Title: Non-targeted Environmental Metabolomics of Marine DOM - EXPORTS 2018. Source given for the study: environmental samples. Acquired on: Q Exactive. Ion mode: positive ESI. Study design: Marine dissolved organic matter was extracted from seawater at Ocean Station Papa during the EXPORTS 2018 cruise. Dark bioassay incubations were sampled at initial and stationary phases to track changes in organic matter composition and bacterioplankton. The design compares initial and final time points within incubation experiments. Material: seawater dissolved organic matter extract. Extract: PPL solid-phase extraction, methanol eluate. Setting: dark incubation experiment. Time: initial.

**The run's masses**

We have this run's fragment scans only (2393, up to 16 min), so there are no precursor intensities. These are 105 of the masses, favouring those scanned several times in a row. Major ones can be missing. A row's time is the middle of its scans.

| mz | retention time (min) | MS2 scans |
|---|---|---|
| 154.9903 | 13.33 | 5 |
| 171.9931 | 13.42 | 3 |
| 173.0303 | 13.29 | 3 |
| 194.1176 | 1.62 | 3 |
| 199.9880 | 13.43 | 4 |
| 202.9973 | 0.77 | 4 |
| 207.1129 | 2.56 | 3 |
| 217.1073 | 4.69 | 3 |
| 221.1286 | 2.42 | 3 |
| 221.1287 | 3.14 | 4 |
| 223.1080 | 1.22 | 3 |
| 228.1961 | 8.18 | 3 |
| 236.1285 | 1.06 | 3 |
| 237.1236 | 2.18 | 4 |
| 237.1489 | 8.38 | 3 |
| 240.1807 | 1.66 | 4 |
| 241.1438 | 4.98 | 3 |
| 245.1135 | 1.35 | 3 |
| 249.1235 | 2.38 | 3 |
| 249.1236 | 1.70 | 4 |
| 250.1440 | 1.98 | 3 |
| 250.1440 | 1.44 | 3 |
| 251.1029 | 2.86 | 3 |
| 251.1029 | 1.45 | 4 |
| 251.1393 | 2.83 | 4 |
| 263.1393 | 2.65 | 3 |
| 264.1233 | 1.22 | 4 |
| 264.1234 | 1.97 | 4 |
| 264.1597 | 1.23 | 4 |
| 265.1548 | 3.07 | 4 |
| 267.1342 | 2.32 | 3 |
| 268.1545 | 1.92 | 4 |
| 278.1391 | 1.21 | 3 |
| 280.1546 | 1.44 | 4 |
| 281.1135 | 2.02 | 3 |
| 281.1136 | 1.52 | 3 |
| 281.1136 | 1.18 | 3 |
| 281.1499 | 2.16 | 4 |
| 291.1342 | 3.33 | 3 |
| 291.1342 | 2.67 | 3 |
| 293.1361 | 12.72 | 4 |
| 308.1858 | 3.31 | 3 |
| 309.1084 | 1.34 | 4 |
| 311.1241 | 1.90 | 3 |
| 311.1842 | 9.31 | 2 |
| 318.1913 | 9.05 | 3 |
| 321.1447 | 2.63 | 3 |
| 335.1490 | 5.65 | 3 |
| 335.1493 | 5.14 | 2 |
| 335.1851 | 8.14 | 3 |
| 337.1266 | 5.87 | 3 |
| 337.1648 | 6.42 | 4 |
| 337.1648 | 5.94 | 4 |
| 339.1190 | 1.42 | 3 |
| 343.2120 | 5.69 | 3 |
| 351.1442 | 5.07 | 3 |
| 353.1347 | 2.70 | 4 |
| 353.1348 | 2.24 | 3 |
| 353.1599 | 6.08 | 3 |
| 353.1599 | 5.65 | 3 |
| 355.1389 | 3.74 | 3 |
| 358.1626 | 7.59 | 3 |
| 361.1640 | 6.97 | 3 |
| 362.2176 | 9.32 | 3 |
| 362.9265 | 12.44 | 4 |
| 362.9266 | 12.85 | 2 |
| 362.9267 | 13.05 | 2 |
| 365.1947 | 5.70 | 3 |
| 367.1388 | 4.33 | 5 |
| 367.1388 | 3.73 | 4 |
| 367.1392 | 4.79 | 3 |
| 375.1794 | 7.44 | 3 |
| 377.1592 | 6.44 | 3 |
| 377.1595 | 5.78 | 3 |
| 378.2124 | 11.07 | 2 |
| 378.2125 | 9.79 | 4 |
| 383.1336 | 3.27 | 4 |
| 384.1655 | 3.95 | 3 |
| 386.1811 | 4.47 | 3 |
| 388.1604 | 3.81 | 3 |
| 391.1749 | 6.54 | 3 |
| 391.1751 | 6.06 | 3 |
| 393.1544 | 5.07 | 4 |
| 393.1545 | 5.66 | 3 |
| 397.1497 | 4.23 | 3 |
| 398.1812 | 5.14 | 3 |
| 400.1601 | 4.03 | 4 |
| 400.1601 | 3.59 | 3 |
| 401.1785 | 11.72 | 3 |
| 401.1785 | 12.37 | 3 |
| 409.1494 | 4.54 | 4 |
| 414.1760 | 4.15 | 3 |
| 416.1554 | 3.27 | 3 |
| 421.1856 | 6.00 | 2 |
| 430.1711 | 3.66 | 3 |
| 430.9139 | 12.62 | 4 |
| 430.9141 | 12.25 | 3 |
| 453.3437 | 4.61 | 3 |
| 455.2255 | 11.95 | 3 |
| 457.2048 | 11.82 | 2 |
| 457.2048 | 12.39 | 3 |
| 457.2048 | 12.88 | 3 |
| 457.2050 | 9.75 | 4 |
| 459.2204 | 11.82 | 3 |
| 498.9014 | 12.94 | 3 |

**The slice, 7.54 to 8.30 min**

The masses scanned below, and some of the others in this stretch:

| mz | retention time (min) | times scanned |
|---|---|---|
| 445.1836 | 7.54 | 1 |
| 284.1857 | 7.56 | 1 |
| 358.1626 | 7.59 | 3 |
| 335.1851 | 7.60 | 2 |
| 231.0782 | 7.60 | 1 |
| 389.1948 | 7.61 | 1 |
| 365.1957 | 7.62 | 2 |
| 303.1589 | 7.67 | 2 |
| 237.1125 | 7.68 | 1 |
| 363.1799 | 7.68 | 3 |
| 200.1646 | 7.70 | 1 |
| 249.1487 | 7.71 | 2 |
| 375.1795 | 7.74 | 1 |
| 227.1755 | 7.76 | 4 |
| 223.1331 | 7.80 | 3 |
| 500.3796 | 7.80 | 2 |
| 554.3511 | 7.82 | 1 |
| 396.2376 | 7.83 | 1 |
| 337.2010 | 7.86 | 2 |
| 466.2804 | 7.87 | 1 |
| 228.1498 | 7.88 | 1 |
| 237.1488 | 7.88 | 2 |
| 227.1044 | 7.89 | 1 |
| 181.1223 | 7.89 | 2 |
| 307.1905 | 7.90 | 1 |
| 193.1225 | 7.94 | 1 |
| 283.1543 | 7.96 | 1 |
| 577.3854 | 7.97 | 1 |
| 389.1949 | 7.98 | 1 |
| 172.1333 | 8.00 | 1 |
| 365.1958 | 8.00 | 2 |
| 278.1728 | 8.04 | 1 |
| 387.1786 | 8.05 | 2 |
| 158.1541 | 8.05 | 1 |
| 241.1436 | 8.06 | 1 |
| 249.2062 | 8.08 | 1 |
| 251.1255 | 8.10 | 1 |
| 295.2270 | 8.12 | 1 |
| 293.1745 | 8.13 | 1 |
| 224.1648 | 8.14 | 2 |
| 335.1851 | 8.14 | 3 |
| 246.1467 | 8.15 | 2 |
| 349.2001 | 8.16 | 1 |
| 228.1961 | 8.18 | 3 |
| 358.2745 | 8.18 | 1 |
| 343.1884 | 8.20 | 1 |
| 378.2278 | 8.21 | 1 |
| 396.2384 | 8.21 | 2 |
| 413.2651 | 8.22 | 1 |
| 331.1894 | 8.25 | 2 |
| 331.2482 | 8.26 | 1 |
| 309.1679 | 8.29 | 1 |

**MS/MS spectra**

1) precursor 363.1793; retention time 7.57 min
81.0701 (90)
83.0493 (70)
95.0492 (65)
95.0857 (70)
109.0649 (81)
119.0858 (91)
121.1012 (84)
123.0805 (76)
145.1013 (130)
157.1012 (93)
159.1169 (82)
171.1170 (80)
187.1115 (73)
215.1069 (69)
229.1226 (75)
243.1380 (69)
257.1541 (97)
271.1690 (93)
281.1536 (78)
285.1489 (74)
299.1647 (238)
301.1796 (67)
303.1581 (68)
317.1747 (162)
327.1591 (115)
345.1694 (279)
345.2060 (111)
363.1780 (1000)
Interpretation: Precursor loses H2O to 345.1694, 2 H2O to 327.1591, CH2O2 to 317.1747, C2H4O2 to 303.1581. Low-mass fragments fit 171.1170 C13H15+, 159.1169 C12H15+, 157.1012 C12H13+, 145.1013 C11H13+, 121.1012 C9H13+, 119.0858 C9H11+, 109.0649 C7H9O+, 95.0857 C7H11+, 95.0492 C6H7O+, 83.0493 C5H7O+, 81.0701 C6H9+. Formula: undetermined. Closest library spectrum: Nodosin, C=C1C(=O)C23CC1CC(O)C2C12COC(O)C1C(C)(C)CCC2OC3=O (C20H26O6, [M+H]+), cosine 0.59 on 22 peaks; too weak to name it.

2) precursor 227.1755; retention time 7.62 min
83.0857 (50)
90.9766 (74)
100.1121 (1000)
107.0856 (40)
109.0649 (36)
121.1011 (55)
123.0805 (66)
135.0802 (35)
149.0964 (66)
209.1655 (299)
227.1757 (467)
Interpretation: Composition C12H23N2O2+; not identified further. Estimated probability 1.00.
Peak formulas, by exact mass: 83.0857 C6H11+ | 100.1121 C6H14N+ | 121.1011 C9H13+ | 149.0964 C10H13O+ | 209.1655 C12H21N2O+ loss of H2O | 227.1757 precursor

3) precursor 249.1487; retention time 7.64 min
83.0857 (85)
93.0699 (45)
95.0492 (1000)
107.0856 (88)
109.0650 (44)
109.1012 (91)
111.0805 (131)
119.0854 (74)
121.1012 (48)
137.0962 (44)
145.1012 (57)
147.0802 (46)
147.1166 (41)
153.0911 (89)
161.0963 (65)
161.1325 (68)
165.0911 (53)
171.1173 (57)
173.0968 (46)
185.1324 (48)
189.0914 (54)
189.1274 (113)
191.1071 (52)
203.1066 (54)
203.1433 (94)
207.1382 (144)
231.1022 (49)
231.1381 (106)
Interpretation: Composition C15H21O3+; not identified further. Estimated probability 1.00.
Peak formulas, by exact mass: 83.0857 C6H11+ | 93.0699 C7H9+ | 95.0492 C6H7O+ | 107.0856 C8H11+ | 109.0650 C7H9O+ | 109.1012 C8H13+ | 111.0805 C7H11O+ | 119.0854 C9H11+ | 121.1012 C9H13+ | 137.0962 C9H13O+ | 145.1012 C11H13+ | 147.0802 C10H11O+ | 147.1166 C11H15+ | 153.0911 C9H13O2+ loss of C6H8O | 161.0963 C11H13O+ loss of C4H8O2 | 161.1325 C12H17+ loss of C3H4O3 | 165.0911 C10H13O2+ loss of C5H8O | 171.1173 C13H15+ loss of C2H6O3 | 173.0968 C12H13O+ loss of C3H8O2 | 185.1324 C14H17+ loss of CH2O2 + H2O | 189.0914 C12H13O2+ loss of C3H8O | 189.1274 C13H17O+ loss of C2H4O2 | 191.1071 C12H15O2+ loss of C3H6O | 203.1066 C13H15O2+ loss of C2H6O | 203.1433 C14H19O+ loss of CH2O2 | 207.1382 C13H19O2+ loss of C2H2O | 231.1381 C15H19O2+ loss of H2O

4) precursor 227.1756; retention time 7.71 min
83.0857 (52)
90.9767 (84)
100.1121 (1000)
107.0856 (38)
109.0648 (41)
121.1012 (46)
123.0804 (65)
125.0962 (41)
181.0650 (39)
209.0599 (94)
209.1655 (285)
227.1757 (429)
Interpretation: Composition C12H23N2O2+; not identified further. Estimated probability 1.00.
Peak formulas, by exact mass: 83.0857 C6H11+ | 100.1121 C6H14N+ | 109.0648 C7H9O+ | 121.1012 C9H13+ | 125.0962 C8H13O+ | 209.1655 C12H21N2O+ loss of H2O | 227.1757 precursor

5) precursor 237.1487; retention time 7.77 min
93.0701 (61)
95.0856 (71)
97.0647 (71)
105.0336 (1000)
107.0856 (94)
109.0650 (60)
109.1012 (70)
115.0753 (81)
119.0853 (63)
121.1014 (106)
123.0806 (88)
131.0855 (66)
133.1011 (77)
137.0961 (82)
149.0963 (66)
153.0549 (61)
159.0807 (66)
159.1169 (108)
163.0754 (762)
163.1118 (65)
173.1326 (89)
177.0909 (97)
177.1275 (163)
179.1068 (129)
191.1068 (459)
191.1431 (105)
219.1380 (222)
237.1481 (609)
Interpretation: Composition C14H21O3+; not identified further. Estimated probability 1.00.
Peak formulas, by exact mass: 93.0701 C7H9+ | 95.0856 C7H11+ | 97.0647 C6H9O+ | 105.0336 C7H5O+ | 107.0856 C8H11+ | 109.0650 C7H9O+ | 109.1012 C8H13+ | 115.0753 C6H11O2+ | 119.0853 C9H11+ | 121.1014 C9H13+ | 131.0855 C10H11+ | 133.1011 C10H13+ | 137.0961 C9H13O+ | 149.0963 C10H13O+ loss of C4H8O2 | 153.0549 C8H9O3+ loss of C6H12 | 159.0807 C11H11O+ | 159.1169 C12H15+ loss of C2H6O3 | 163.0754 C10H11O2+ loss of C4H10O | 163.1118 C11H15O+ loss of C3H6O2 | 173.1326 C13H17+ loss of CH2O2 + H2O | 177.0909 C11H13O2+ loss of C3H8O | 177.1275 C12H17O+ loss of C2H4O2 | 179.1068 C11H15O2+ loss of C3H6O | 191.1068 C12H15O2+ loss of C2H6O | 191.1431 C13H19O+ loss of CH2O2 | 219.1380 C14H19O2+ loss of H2O | 237.1481 precursor

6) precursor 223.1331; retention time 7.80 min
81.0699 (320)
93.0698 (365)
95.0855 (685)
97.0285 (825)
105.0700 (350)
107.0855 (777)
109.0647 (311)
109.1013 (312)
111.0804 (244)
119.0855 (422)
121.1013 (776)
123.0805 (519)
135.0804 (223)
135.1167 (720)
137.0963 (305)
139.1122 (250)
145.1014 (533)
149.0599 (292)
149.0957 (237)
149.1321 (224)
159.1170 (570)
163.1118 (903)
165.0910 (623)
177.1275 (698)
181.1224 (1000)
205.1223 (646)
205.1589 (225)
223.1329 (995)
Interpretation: Composition C13H19O3+; not identified further. Estimated probability 1.00.
Peak formulas, by exact mass: 81.0699 C6H9+ | 93.0698 C7H9+ | 95.0855 C7H11+ | 97.0285 C5H5O2+ | 105.0700 C8H9+ | 107.0855 C8H11+ | 109.0647 C7H9O+ | 109.1013 C8H13+ | 111.0804 C7H11O+ | 119.0855 C9H11+ | 121.1013 C9H13+ | 135.0804 C9H11O+ loss of C4H8O2 | 135.1167 C10H15+ loss of C3H4O3 | 137.0963 C9H13O+ loss of C4H6O2 | 139.1122 C9H15O+ loss of C4H4O2 | 145.1014 C11H13+ loss of C2H6O3 | 149.0599 C9H9O2+ loss of C4H10O | 149.0957 C10H13O+ loss of C3H6O2 | 149.1321 C11H17+ loss of C2H2O3 | 159.1170 C12H15+ loss of CH2O2 + H2O | 163.1118 C11H15O+ loss of C2H4O2 | 165.0910 C10H13O2+ loss of C3H6O | 177.1275 C12H17O+ loss of CH2O2 | 181.1224 C11H17O2+ loss of C2H2O | 205.1223 C13H17O2+ loss of H2O | 223.1329 precursor

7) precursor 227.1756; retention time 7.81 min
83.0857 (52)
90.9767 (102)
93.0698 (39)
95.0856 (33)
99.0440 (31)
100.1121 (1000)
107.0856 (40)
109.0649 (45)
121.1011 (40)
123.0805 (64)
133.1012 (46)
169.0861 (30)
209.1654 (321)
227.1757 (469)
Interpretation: Composition C12H23N2O2+; not identified further. Estimated probability 1.00.
Peak formulas, by exact mass: 83.0857 C6H11+ | 100.1121 C6H14N+ | 107.0856 C8H11+ | 109.0649 C7H9O+ | 121.1011 C9H13+ | 133.1012 C10H13+ | 209.1654 C12H21N2O+ loss of H2O | 227.1757 precursor

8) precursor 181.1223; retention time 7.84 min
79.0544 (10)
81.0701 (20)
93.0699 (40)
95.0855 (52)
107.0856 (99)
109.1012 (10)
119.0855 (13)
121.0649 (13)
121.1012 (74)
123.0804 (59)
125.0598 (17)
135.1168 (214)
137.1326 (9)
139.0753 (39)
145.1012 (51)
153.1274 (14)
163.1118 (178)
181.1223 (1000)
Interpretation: Putatively Dihydroactinidiolide (C11H16O2, [M+H]+): C1(C)(C)CCCC2(C)OC(=O)C=C12.
Peak formulas, by exact mass: 79.0544 C6H7+ | 81.0701 C6H9+ | 93.0699 C7H9+ loss of C4H8O2 | 95.0855 C7H11+ loss of C4H6O2 | 107.0856 C8H11+ loss of C3H6O2 | 109.1012 C8H13+ loss of C3H4O2 | 119.0855 C9H11+ loss of C2H6O2 | 121.0649 C8H9O+ loss of C3H8O | 121.1012 C9H13+ loss of C2H4O2 | 125.0598 C7H9O2+ loss of C4H8 | 135.1168 C10H15+ loss of CH2O2 | 137.1326 C10H17+ loss of CO2 | 139.0753 C8H11O2+ loss of C3H6 | 145.1012 C11H13+ loss of 2 H2O | 153.1274 C10H17O+ loss of CO | 163.1118 C11H15O+ loss of H2O | 181.1223 precursor

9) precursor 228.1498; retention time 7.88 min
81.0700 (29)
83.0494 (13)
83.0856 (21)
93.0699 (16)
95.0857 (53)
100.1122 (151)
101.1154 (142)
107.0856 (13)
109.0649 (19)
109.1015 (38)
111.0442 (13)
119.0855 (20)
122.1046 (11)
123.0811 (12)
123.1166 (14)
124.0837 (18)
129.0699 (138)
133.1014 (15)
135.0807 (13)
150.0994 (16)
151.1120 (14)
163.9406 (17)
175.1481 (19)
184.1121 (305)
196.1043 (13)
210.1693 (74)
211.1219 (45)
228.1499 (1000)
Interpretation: Likely formula C14H17N3 ([M+H]+, ion C14H18N3+). Estimated probability 0.70.
Peak formulas, by exact mass: 81.0700 C6H9+ | 83.0856 C6H11+ | 93.0699 C7H9+ | 95.0857 C7H11+ | 100.1122 C6H14N+ | 107.0856 C8H11+ | 109.1015 C8H13+ | 119.0855 C9H11+ | 123.1166 C9H15+ | 129.0699 C10H9+ loss of C4H9N3 | 133.1014 C10H13+ loss of C4H5N3 | 184.1121 C13H14N+ loss of CH4N2 | 228.1499 precursor

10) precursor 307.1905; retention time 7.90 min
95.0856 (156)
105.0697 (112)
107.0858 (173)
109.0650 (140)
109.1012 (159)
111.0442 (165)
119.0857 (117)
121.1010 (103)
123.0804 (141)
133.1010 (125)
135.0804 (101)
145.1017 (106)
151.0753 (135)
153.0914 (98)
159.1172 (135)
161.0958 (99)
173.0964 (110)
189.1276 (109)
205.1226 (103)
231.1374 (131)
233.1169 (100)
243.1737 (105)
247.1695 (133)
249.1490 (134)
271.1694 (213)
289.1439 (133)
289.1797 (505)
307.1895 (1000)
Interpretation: Composition C18H27O4+; not identified further. Estimated probability 1.00.
Peak formulas, by exact mass: 95.0856 C7H11+ | 105.0697 C8H9+ | 107.0858 C8H11+ | 109.0650 C7H9O+ | 109.1012 C8H13+ | 111.0442 C6H7O2+ | 119.0857 C9H11+ | 121.1010 C9H13+ | 133.1010 C10H13+ | 135.0804 C9H11O+ | 145.1017 C11H13+ | 151.0753 C9H11O2+ | 153.0914 C9H13O2+ | 159.1172 C12H15+ | 161.0958 C11H13O+ | 173.0964 C12H13O+ | 189.1276 C13H17O+ | 205.1226 C13H17O2+ | 231.1374 C15H19O2+ loss of C3H8O2 | 233.1169 C14H17O3+ loss of C4H10O | 243.1737 C17H23O+ loss of CH2O2 + H2O | 247.1695 C16H23O2+ loss of C2H4O2 | 249.1490 C15H21O3+ loss of C3H6O | 271.1694 C18H23O2+ loss of 2 H2O | 289.1797 C18H25O3+ loss of H2O | 307.1895 precursor

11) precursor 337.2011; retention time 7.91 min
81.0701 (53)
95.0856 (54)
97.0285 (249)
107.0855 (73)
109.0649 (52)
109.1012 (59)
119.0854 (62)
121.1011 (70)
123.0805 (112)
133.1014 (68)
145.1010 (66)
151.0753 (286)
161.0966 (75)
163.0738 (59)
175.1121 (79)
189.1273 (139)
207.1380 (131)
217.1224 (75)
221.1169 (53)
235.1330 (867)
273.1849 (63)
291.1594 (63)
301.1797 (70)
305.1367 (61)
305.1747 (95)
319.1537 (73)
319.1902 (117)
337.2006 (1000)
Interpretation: Composition C19H29O5+; not identified further. Estimated probability 1.00.
Peak formulas, by exact mass: 81.0701 C6H9+ | 95.0856 C7H11+ | 97.0285 C5H5O2+ | 107.0855 C8H11+ | 109.0649 C7H9O+ | 109.1012 C8H13+ | 119.0854 C9H11+ | 121.1011 C9H13+ | 133.1014 C10H13+ | 145.1010 C11H13+ | 151.0753 C9H11O2+ | 161.0966 C11H13O+ | 175.1121 C12H15O+ | 189.1273 C13H17O+ | 207.1380 C13H19O2+ | 217.1224 C14H17O2+ | 221.1169 C13H17O3+ | 235.1330 C14H19O3+ | 273.1849 C18H25O2+ loss of CH2O2 + H2O | 291.1594 C17H23O4+ loss of C2H6O | 301.1797 C19H25O3+ loss of 2 H2O | 305.1747 C18H25O4+ loss of CH4O | 319.1902 C19H27O4+ loss of H2O | 337.2006 precursor

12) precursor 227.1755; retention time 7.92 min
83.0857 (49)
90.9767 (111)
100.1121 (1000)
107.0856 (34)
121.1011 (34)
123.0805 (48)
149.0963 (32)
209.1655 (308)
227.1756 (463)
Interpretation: Composition C12H23N2O2+; not identified further. Estimated probability 1.00.
Peak formulas, by exact mass: 83.0857 C6H11+ | 100.1121 C6H14N+ | 209.1655 C12H21N2O+ loss of H2O | 227.1756 precursor

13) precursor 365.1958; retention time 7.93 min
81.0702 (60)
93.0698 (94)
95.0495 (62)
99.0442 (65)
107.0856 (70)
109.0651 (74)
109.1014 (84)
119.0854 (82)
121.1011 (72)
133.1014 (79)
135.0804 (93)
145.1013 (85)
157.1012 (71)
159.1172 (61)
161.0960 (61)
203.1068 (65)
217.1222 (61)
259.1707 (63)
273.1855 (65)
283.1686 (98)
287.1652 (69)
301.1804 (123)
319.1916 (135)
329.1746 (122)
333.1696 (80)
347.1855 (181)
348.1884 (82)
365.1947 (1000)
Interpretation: Likely formula C20H28O6 ([M+H]+, ion C20H29O6+). Estimated probability 0.94.
Peak formulas, by exact mass: 81.0702 C6H9+ | 93.0698 C7H9+ | 95.0495 C6H7O+ | 99.0442 C5H7O2+ | 107.0856 C8H11+ | 109.0651 C7H9O+ | 109.1014 C8H13+ | 119.0854 C9H11+ | 121.1011 C9H13+ | 133.1014 C10H13+ | 135.0804 C9H11O+ | 145.1013 C11H13+ | 157.1012 C12H13+ | 159.1172 C12H15+ | 161.0960 C11H13O+ | 203.1068 C13H15O2+ | 217.1222 C14H17O2+ | 273.1855 C18H25O2+ loss of C2H4O4 | 283.1686 C19H23O2+ | 287.1652 C18H23O3+ loss of C2H6O3 | 301.1804 C19H25O3+ loss of CH2O2 + H2O | 319.1916 C19H27O4+ loss of CH2O2 | 329.1746 C20H25O4+ loss of 2 H2O | 333.1696 C19H25O5+ loss of CH4O | 347.1855 C20H27O5+ loss of H2O | 365.1947 precursor

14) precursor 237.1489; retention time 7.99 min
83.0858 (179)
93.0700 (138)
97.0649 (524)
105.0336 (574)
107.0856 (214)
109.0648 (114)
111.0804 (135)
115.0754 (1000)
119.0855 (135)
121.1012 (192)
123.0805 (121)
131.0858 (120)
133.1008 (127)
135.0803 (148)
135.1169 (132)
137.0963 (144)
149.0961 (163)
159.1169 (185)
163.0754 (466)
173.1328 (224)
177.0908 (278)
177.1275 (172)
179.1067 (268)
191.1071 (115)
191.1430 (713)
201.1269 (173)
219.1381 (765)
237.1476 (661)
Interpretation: Likely formula C14H20O3 ([M+H]+, ion C14H21O3+). Estimated probability 0.83.
Peak formulas, by exact mass: 83.0858 C6H11+ | 93.0700 C7H9+ | 97.0649 C6H9O+ | 105.0336 C7H5O+ | 107.0856 C8H11+ | 109.0648 C7H9O+ | 111.0804 C7H11O+ | 115.0754 C6H11O2+ | 119.0855 C9H11+ | 121.1012 C9H13+ | 131.0858 C10H11+ | 133.1008 C10H13+ | 135.0803 C9H11O+ | 135.1169 C10H15+ | 137.0963 C9H13O+ | 149.0961 C10H13O+ loss of C4H8O2 | 159.1169 C12H15+ loss of C2H6O3 | 163.0754 C10H11O2+ loss of C4H10O | 173.1328 C13H17+ loss of CH2O2 + H2O | 177.0908 C11H13O2+ loss of C3H8O | 177.1275 C12H17O+ loss of C2H4O2 | 179.1067 C11H15O2+ loss of C3H6O | 191.1071 C12H15O2+ loss of C2H6O | 191.1430 C13H19O+ loss of CH2O2 | 201.1269 C14H17O+ loss of 2 H2O | 219.1381 C14H19O2+ loss of H2O | 237.1476 precursor

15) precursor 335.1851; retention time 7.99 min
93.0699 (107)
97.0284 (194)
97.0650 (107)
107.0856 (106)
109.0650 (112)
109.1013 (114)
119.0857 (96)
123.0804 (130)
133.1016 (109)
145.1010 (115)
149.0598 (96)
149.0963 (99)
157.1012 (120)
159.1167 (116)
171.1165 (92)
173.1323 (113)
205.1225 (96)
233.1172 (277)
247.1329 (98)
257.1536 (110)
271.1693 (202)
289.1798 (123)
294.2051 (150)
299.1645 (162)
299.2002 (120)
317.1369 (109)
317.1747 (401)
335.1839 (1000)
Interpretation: Composition C19H27O5+; not identified further. Estimated probability 1.00.
Peak formulas, by exact mass: 93.0699 C7H9+ | 97.0284 C5H5O2+ | 97.0650 C6H9O+ | 107.0856 C8H11+ | 109.0650 C7H9O+ | 109.1013 C8H13+ | 119.0857 C9H11+ | 133.1016 C10H13+ | 145.1010 C11H13+ | 149.0598 C9H9O2+ | 149.0963 C10H13O+ | 157.1012 C12H13+ | 159.1167 C12H15+ | 171.1165 C13H15+ | 173.1323 C13H17+ | 205.1225 C13H17O2+ | 233.1172 C14H17O3+ | 247.1329 C15H19O3+ loss of C4H8O2 | 257.1536 C17H21O2+ loss of C2H6O3 | 271.1693 C18H23O2+ loss of CH2O2 + H2O | 289.1798 C18H25O3+ loss of CH2O2 | 299.1645 C19H23O3+ loss of 2 H2O | 317.1747 C19H25O4+ loss of H2O | 335.1839 precursor

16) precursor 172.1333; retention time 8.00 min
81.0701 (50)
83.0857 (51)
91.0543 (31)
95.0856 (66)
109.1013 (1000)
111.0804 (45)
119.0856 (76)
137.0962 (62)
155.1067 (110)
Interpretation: Likely formula C9H14O2 ([M+NH4]+, ion C9H18NO2+). Estimated probability 0.83.
Peak formulas, by exact mass: 81.0701 C6H9+ loss of C3H9NO2 | 83.0857 C6H11+ loss of C3H7NO2 | 95.0856 C7H11+ loss of C2H7NO2 | 109.1013 C8H13+ loss of CH5NO2 | 111.0804 C7H11O+ loss of C2H7NO | 119.0856 C9H11+ loss of 2 H2O + NH3 | 137.0962 C9H13O+ loss of H2O + NH3 | 155.1067 C9H15O2+ loss of NH3

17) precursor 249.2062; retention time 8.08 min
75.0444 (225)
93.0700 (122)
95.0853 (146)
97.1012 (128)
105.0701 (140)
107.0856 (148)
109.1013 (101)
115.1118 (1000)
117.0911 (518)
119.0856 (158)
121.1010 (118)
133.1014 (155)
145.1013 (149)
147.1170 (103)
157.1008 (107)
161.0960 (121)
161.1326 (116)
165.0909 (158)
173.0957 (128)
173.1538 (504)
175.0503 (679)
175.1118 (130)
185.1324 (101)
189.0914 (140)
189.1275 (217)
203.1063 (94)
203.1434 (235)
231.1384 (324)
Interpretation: Likely formula C13H28O4 ([M+H]+, ion C13H29O4+). Estimated probability 0.95. Likely class: Organooxygen compounds.
Peak formulas, by exact mass: 75.0444 C3H7O2+ | 93.0700 C7H9+ | 95.0853 C7H11+ | 97.1012 C7H13+ | 105.0701 C8H9+ | 107.0856 C8H11+ | 109.1013 C8H13+ | 115.1118 C7H15O+ | 117.0911 C6H13O2+ | 119.0856 C9H11+ | 121.1010 C9H13+ | 133.1014 C10H13+ | 147.1170 C11H15+ | 161.1326 C12H17+ | 173.1538 C10H21O2+ loss of C3H8O2

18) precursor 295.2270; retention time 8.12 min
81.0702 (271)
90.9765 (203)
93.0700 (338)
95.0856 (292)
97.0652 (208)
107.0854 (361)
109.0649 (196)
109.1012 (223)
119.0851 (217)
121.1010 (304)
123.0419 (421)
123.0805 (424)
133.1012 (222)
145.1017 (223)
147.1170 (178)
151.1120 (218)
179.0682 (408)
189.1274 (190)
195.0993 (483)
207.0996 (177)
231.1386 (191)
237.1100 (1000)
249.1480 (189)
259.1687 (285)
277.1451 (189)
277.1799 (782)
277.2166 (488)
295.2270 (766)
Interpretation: Composition C18H31O3+; not identified further. Estimated probability 0.96.
Peak formulas, by exact mass: 81.0702 C6H9+ | 93.0700 C7H9+ | 95.0856 C7H11+ | 97.0652 C6H9O+ | 107.0854 C8H11+ | 109.0649 C7H9O+ | 109.1012 C8H13+ | 119.0851 C9H11+ | 121.1010 C9H13+ | 133.1012 C10H13+ | 145.1017 C11H13+ | 147.1170 C11H15+ | 151.1120 C10H15O+ | 277.2166 C18H29O2+ loss of H2O | 295.2270 precursor

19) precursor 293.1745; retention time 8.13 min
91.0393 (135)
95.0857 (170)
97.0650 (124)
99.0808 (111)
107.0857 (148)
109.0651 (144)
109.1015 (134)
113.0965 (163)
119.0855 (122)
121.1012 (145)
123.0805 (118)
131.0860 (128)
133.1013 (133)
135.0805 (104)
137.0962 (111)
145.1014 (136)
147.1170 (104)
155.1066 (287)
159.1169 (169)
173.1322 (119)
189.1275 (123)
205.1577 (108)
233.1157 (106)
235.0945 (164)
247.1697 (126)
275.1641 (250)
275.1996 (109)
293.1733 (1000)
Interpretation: Composition C17H25O4+; not identified further. Estimated probability 0.95.
Peak formulas, by exact mass: 91.0393 C3H7O3+ | 95.0857 C7H11+ | 97.0650 C6H9O+ | 99.0808 C6H11O+ | 107.0857 C8H11+ | 109.0651 C7H9O+ | 109.1015 C8H13+ | 113.0965 C7H13O+ | 119.0855 C9H11+ | 121.1012 C9H13+ | 131.0860 C10H11+ | 133.1013 C10H13+ | 135.0805 C9H11O+ | 137.0962 C9H13O+ | 145.1014 C11H13+ | 147.1170 C11H15+ | 155.1066 C9H15O2+ | 159.1169 C12H15+ | 173.1322 C13H17+ | 189.1275 C13H17O+ | 247.1697 C16H23O2+ loss of CH2O2 | 275.1641 C17H23O3+ loss of H2O | 293.1733 precursor

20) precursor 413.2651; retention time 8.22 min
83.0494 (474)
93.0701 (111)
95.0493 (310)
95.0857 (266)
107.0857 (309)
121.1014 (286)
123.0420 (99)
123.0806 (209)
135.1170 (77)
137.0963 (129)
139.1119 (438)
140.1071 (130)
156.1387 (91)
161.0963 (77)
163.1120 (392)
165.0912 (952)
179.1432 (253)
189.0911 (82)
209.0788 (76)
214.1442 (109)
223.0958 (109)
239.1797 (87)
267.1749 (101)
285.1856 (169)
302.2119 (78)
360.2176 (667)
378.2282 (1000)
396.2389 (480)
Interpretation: Composition C21H37N2O6+; not identified further. Estimated probability 0.97.
Peak formulas, by exact mass: 83.0494 C5H7O+ | 93.0701 C7H9+ | 95.0493 C6H7O+ | 95.0857 C7H11+ | 107.0857 C8H11+ | 121.1014 C9H13+ | 135.1170 C10H15+ | 137.0963 C9H13O+ | 139.1119 C9H15O+ | 140.1071 C8H14NO+ | 156.1387 C9H18NO+ | 161.0963 C11H13O+ | 163.1120 C11H15O+ | 165.0912 C10H13O2+ | 179.1432 C12H19O+ | 189.0911 C12H13O2+ | 214.1442 C11H20NO3+ | 223.0958 C12H15O4+ | 239.1797 C18H23+ | 267.1749 C19H23O+ | 285.1856 C19H25O2+ | 302.2119 C19H28NO2+ | 360.2176 C21H30NO4+ loss of 2 H2O + NH3 | 378.2282 C21H32NO5+ loss of H2O + NH3 | 396.2389 C21H34NO6+ loss of NH3

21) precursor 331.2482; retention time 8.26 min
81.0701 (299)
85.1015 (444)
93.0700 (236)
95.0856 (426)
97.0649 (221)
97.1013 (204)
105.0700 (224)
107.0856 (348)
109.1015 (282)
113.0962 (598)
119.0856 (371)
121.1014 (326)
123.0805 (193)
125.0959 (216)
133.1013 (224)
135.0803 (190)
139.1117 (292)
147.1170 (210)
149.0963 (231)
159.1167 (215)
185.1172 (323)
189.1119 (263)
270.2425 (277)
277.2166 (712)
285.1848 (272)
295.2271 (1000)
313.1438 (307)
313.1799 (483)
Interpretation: Likely formula C18H34O5 ([M+H]+, ion C18H35O5+). Estimated probability 0.94.
Peak formulas, by exact mass: 81.0701 C6H9+ | 85.1015 C6H13+ | 93.0700 C7H9+ | 95.0856 C7H11+ | 97.0649 C6H9O+ | 97.1013 C7H13+ | 105.0700 C8H9+ | 107.0856 C8H11+ | 109.1015 C8H13+ | 113.0962 C7H13O+ | 119.0856 C9H11+ | 121.1014 C9H13+ | 125.0959 C8H13O+ | 133.1013 C10H13+ | 135.0803 C9H11O+ | 139.1117 C9H15O+ | 147.1170 C11H15+ | 149.0963 C10H13O+ | 159.1167 C12H15+ | 185.1172 C10H17O3+ | 189.1119 C9H17O4+ | 277.2166 C18H29O2+ loss of 3 H2O | 295.2271 C18H31O3+ loss of 2 H2O

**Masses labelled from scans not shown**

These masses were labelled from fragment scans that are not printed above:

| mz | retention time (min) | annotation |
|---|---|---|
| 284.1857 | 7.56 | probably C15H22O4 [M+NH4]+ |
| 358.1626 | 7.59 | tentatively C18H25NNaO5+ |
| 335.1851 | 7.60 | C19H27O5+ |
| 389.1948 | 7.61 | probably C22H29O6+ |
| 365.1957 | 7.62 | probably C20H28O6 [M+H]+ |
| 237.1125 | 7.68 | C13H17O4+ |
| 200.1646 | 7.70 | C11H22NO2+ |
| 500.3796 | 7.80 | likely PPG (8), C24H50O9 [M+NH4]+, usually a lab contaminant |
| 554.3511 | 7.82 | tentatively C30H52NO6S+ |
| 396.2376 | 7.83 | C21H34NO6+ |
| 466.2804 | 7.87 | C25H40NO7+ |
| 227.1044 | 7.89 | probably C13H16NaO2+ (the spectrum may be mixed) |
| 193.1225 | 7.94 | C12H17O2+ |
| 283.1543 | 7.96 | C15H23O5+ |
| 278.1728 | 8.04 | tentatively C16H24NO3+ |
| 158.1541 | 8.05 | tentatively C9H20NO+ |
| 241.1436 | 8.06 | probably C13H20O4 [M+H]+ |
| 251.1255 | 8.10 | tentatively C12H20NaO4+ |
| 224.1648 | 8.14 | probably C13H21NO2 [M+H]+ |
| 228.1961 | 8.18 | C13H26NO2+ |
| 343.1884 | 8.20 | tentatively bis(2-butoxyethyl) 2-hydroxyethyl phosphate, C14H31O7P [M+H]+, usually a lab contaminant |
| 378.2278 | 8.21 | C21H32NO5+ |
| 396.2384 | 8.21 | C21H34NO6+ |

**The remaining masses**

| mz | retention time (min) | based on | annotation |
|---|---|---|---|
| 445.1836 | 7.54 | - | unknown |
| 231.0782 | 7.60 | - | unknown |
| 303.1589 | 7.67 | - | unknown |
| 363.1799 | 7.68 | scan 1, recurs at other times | unknown (perhaps background, or a peak's tail) |
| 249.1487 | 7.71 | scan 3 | C15H21O3+ |
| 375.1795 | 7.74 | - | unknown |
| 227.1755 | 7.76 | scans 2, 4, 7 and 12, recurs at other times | C12H23N2O2+ (perhaps background, or a peak's tail) |
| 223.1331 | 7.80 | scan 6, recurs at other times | C13H19O3+ (perhaps background, or a peak's tail) |
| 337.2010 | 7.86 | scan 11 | C19H29O5+ |
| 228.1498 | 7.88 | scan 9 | probably C14H17N3 [M+H]+ |
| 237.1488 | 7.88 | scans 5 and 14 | probably C14H20O3 [M+H]+ |
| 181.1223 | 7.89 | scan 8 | putatively Dihydroactinidiolide, C11H16O2 [M+H]+ |
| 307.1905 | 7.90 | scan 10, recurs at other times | C18H27O4+ (perhaps background, or a peak's tail) |
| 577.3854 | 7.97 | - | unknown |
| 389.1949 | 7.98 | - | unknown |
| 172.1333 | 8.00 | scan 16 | probably C9H14O2 [M+NH4]+ |
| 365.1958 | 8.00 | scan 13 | probably C20H28O6 [M+H]+ |
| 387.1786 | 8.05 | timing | probably [M+Na]+ of the molecule that gives 365.1958 (C20H28O6) |
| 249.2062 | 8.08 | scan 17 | probably C13H28O4 [M+H]+ |
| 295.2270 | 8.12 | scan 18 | C18H31O3+ |
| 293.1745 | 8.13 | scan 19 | C17H25O4+ |
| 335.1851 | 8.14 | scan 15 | C19H27O5+ |
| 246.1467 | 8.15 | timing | probably [M+Na]+ of the molecule that gives 224.1648 (C13H21NO2) |
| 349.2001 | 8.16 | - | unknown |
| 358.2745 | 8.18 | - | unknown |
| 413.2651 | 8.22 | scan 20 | C21H37N2O6+ |
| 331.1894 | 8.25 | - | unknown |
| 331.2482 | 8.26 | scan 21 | probably C18H34O5 [M+H]+ |
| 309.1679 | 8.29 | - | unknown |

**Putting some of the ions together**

- At 8.00 min, 2 masses probably come from one molecule, C20H28O6: 365.1958 [M+H]+ and 387.1786 [M+Na]+.
- At 8.14 min, 2 masses probably come from one molecule, C13H21NO2: 224.1648 [M+H]+ and 246.1467 [M+Na]+.